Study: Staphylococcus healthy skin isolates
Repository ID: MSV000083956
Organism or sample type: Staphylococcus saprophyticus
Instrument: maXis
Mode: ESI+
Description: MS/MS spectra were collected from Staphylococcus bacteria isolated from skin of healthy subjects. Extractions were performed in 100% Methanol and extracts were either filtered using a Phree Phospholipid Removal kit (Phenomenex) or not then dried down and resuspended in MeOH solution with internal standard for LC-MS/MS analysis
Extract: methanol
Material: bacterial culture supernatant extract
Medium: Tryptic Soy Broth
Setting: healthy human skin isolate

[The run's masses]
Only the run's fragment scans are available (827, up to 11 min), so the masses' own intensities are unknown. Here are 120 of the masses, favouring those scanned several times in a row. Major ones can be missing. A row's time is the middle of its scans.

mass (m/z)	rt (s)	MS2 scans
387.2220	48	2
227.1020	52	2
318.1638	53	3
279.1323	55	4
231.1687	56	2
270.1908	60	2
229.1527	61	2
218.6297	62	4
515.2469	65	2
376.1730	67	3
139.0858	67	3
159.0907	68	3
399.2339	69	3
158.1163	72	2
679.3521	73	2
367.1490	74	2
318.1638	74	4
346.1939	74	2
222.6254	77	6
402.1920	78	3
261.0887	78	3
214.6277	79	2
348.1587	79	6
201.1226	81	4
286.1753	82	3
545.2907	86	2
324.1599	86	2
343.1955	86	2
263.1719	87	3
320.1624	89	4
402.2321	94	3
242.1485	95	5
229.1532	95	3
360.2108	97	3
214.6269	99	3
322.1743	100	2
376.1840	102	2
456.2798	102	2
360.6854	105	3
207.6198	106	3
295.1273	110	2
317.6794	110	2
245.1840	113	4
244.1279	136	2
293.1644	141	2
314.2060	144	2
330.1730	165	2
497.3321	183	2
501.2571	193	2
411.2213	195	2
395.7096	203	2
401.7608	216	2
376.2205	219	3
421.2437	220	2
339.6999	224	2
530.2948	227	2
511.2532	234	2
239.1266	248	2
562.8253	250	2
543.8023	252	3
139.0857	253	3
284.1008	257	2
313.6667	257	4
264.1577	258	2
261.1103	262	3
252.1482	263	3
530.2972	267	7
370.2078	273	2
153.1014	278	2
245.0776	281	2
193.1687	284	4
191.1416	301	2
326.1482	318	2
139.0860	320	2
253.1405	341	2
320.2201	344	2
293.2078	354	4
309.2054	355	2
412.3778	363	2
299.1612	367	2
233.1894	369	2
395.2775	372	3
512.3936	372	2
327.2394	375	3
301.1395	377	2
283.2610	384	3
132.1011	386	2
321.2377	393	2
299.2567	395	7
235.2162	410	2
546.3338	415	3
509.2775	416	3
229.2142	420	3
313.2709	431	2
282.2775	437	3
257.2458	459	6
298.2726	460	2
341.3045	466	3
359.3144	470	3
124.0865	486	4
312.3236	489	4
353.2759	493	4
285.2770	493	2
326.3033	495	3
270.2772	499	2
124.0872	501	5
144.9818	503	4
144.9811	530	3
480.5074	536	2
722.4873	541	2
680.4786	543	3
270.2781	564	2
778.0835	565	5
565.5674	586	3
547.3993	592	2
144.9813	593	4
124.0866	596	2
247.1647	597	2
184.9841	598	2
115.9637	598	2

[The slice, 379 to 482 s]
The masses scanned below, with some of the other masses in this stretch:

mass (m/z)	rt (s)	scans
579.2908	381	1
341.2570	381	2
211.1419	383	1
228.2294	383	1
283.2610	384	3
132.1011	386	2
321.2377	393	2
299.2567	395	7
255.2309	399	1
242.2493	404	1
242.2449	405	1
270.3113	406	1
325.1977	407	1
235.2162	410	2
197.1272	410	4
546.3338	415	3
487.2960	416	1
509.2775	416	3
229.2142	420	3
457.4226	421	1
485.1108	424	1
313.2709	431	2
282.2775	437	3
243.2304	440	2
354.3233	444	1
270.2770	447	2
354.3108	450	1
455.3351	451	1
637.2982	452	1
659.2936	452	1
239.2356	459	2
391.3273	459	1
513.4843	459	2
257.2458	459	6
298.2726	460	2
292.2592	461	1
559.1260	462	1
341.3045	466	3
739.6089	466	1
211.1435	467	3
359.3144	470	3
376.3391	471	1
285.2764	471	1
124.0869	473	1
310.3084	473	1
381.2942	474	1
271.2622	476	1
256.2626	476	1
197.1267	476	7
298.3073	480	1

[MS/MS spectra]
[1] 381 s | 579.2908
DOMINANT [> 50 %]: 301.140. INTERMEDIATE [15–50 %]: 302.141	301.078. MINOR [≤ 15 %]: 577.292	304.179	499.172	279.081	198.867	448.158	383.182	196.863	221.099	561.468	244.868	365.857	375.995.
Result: [2M+Na]+ of C16H22O4; a weak lead is Dibutyl phthalate, CCCCOC(=O)c1ccccc1C(=O)OCCCC or something close to it. Likely class: Benzene and substituted derivatives. Another ion of the same compound would help confirm this.
Annotated peaks:
221.099 = C9H17O6+

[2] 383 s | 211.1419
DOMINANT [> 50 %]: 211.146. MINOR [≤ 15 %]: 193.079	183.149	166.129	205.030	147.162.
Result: Ion formula C11H19N2O2+; adduct and structure open. This scan alone may not settle the call.

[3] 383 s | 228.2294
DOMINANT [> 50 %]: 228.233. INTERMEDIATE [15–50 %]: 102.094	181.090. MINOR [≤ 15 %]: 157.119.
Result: Ion formula probably C14H30NO+. This scan alone may not settle the call.

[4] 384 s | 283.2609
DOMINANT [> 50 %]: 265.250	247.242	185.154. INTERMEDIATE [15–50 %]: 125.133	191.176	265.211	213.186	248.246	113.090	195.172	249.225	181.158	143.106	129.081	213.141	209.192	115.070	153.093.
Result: Ion formula C18H35O2+; adduct and structure open.
Annotated peaks:
265.250 = C18H33O+ (loss of H2O)
247.242 = C18H31+ (loss of 2 H2O)
213.186 = C13H25O2+ (loss of C5H10)
209.192 = C14H25O+ (loss of C4H10O)
185.154 = C11H21O2+ (loss of C7H14)
181.158 = C12H21O+
143.106 = C8H15O2+
125.133 = C9H17+

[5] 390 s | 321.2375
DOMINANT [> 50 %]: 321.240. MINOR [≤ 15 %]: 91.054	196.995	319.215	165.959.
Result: Ion formula C18H34NaO3+; adduct and structure open. Another ion of the same compound would help confirm this.

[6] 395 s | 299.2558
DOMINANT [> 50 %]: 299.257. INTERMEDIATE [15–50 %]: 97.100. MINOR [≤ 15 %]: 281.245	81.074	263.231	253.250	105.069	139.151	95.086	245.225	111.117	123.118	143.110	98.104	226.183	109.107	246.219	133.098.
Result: Ion formula probably C18H35O3+.

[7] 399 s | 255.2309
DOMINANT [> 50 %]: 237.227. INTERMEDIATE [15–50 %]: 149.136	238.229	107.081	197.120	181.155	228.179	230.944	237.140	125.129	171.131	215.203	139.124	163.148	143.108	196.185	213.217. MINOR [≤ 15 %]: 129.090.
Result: Ion formula probably C16H31O2+. This scan alone may not settle the call. Some main peaks are unassigned, so the spectrum may be mixed.

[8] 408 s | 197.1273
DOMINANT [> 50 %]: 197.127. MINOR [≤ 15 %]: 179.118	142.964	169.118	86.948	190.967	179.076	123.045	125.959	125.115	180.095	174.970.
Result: Ion formula probably C10H17N2O2+. This scan alone may not settle the call.

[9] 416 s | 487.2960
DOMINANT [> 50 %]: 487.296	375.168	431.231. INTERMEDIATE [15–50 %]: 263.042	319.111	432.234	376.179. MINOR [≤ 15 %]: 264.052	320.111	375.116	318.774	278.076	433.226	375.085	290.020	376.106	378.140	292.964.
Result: Ion formula probably C29H44O4P+. This scan alone may not settle the call.
Ranked candidates for C29H43O4P [M+H]+:
CC(C)(C)c1cc2c(c(C(C)(C)C)c1)OP(=O)(O)Oc1c(cc(C(C)(C)C)cc1C(C)(C)C)C2 (28%)
something else (72%)
Annotated peaks:
487.296 = C29H44O4P+ precursor
431.231 = C25H36O4P+ (loss of C4H8)
375.168 = C21H28O4P+
319.111 = C17H20O4P+

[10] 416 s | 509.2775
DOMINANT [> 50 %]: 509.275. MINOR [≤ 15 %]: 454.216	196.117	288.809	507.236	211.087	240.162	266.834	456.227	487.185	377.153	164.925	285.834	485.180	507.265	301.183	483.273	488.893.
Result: Ion formula probably C29H43NaO4P+. Another ion of the same compound would help confirm this.

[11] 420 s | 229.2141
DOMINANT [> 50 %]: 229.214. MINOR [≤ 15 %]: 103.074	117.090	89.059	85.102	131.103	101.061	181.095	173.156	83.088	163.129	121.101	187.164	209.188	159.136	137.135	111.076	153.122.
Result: Ion formula probably C14H29O2+.

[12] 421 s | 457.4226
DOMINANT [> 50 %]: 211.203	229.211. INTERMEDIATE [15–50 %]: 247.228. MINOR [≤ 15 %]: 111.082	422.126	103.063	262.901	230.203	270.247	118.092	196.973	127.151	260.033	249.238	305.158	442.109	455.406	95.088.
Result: Ion formula probably C28H57O4+. This scan alone may not settle the call.
Annotated peaks:
247.228 = C14H31O3+
211.203 = C14H27O+
111.082 = C7H11O+

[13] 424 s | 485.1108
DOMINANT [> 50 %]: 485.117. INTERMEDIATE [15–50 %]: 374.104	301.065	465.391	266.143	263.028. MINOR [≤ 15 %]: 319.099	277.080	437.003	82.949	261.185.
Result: Ion formula probably C23H21F3N2NaO3S+. Another ion of the same compound would help confirm this.

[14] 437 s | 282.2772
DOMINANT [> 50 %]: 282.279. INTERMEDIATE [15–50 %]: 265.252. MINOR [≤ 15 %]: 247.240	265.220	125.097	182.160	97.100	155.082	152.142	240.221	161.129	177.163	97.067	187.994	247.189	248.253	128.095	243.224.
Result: Likely formula C18H35NO ([M+H]+, ion C18H36NO+).

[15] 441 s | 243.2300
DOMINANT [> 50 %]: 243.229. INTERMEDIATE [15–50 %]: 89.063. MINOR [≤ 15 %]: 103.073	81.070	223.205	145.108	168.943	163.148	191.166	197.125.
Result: Likely formula C15H30O2 ([M+H]+, ion C15H31O2+).

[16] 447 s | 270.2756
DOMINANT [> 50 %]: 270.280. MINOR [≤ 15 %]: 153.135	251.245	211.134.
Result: Ion formula probably C17H36NO+. This scan alone may not settle the call.

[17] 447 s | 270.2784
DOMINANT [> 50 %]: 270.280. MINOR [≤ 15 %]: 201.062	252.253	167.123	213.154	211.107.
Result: Ion formula probably C17H36NO+. This scan alone may not settle the call.

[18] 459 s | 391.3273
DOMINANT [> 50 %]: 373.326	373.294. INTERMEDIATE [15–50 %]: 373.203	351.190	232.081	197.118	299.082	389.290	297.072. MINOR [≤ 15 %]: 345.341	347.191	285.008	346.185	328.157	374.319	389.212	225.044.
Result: Ion formula probably C24H43N2O2+. This scan alone may not settle the call. Some main peaks are unassigned, so the spectrum may be mixed.

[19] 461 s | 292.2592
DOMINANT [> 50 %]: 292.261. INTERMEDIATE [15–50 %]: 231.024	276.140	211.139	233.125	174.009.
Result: Ion formula probably C17H35NNaO+. Another ion of the same compound would help confirm this.

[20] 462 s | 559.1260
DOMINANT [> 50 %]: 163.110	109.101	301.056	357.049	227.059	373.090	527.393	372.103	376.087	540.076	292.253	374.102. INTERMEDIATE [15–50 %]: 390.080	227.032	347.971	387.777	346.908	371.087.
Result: Tentative formulas, best first: C27H27O11S+, score 0.12.

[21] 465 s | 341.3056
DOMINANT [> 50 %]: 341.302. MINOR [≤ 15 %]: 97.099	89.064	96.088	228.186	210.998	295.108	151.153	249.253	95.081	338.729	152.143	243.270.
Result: Ion formula probably C21H41O3+. This scan alone may not settle the call.

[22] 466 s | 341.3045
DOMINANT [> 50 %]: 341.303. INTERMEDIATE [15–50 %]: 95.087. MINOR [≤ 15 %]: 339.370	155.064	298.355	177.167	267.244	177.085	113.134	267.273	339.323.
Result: Ion formula probably C21H41O3+.

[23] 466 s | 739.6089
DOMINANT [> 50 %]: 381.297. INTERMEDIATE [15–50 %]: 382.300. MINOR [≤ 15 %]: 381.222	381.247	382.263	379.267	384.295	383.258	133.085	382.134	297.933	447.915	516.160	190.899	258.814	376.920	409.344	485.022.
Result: Ion formula probably C42H84NaO8+. This scan alone may not settle the call.
Annotated peaks:
381.247 = C18H37O8+

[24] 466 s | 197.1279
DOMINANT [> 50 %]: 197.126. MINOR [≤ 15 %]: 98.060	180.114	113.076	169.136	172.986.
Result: Ion formula probably C10H17N2O2+.

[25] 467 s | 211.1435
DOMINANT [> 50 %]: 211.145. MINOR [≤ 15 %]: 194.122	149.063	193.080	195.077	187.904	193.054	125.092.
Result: Ion formula probably C11H19N2O2+. This scan alone may not settle the call.

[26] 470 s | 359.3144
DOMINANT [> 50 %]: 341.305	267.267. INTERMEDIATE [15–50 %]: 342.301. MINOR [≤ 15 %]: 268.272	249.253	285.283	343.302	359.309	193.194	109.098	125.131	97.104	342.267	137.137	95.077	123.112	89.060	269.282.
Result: A weak lead: MG 18:0, C21H42O4, [M+H]+. This scan alone may not settle the call.
Annotated peaks:
341.305 = C21H41O3+ (loss of H2O)
267.267 = C18H35O+ (loss of C3H8O3)

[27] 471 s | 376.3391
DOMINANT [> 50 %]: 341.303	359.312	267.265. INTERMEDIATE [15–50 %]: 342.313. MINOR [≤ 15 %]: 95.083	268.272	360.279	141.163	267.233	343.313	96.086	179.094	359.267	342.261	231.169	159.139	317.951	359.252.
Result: Elutes with scan 26, and the two masses fit one molecule, C21H42O4, as [M+H]+ there and [M+NH4]+ here. Likely the lipid MG 18:0 (C21H42O4, [M+NH4]+).
Annotated peaks:
359.312 = C21H43O4+ (loss of NH3)
341.303 = C21H41O3+ (loss of H2O + NH3)
267.265 = C18H35O+
159.139 = C9H19O2+
141.163 = C10H21+

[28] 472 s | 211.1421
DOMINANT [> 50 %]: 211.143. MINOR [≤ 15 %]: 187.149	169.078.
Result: Ion formula probably C11H19N2O2+. This scan alone may not settle the call.

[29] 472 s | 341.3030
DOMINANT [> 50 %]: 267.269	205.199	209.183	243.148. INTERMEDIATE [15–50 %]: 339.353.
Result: Ion formula probably C21H41O3+. This scan alone may not settle the call.

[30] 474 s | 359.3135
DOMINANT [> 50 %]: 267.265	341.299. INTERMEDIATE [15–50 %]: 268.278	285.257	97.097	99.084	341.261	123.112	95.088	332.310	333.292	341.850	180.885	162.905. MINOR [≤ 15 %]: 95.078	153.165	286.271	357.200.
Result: Comes out with scan 27, and the two masses fit one molecule, C21H42O4, as [M+NH4]+ there and [M+H]+ here. A weak lead: MG 18:0, C21H42O4, [M+H]+.

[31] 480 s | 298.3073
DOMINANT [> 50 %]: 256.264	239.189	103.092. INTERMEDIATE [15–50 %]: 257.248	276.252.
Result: Ion formula probably C19H40NO+. This scan alone may not settle the call.

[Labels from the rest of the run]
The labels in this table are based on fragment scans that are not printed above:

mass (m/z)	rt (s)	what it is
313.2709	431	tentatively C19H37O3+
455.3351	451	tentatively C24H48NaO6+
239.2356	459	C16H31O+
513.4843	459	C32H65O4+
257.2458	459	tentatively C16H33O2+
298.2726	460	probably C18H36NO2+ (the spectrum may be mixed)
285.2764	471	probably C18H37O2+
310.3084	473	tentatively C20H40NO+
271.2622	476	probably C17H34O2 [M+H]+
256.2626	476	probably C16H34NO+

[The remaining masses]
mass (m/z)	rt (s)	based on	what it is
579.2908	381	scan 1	tentatively Dibutyl phthalate or an isomer, C16H22O4 [2M+Na]+, usually a lab contaminant
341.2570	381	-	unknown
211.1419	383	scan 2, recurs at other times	probably C11H19N2O2+ (perhaps background, or a peak's tail)
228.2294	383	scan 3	tentatively C14H30NO+
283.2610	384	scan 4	C18H35O2+
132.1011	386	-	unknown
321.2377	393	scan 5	probably C18H34NaO3+
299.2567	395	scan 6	tentatively C18H35O3+
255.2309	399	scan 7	tentatively C16H31O2+ (the spectrum may be mixed)
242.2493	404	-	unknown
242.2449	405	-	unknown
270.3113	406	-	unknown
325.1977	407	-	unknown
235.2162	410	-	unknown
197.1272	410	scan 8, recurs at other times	tentatively C10H17N2O2+ (perhaps background, or a peak's tail)
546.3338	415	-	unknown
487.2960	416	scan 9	tentatively C29H44O4P+
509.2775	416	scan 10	tentatively C29H43NaO4P+
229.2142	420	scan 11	tentatively C14H29O2+
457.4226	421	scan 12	tentatively C28H57O4+
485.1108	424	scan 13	tentatively C23H21F3N2NaO3S+
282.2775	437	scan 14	probably C18H35NO [M+H]+
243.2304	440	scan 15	probably C15H30O2 [M+H]+
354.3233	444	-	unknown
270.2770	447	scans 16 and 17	tentatively C17H36NO+
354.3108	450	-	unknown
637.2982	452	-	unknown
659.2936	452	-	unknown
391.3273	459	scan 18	tentatively C24H43N2O2+ (the spectrum may be mixed)
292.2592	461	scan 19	tentatively C17H35NNaO+
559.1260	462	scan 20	unknown
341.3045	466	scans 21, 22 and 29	tentatively C21H41O3+
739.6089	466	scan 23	tentatively C42H84NaO8+
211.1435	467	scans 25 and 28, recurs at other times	tentatively C11H19N2O2+ (perhaps background, or a peak's tail)
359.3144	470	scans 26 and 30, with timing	probably [M+H]+ of the molecule that gives 376.3391 (likely MG 18:0)
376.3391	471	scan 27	likely MG 18:0, C21H42O4 [M+NH4]+
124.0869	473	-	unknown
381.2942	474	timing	probably [M+Na]+ of the molecule that gives 376.3391 (likely MG 18:0)
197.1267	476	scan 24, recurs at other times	tentatively C10H17N2O2+ (perhaps background, or a peak's tail)
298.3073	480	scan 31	tentatively C19H40NO+

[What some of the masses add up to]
- At 471 s, 3 masses probably come from one molecule, likely MG 18:0 (C21H42O4): 376.3391 [M+NH4]+, 359.3144 [M+H]+ and 381.2942 [M+Na]+.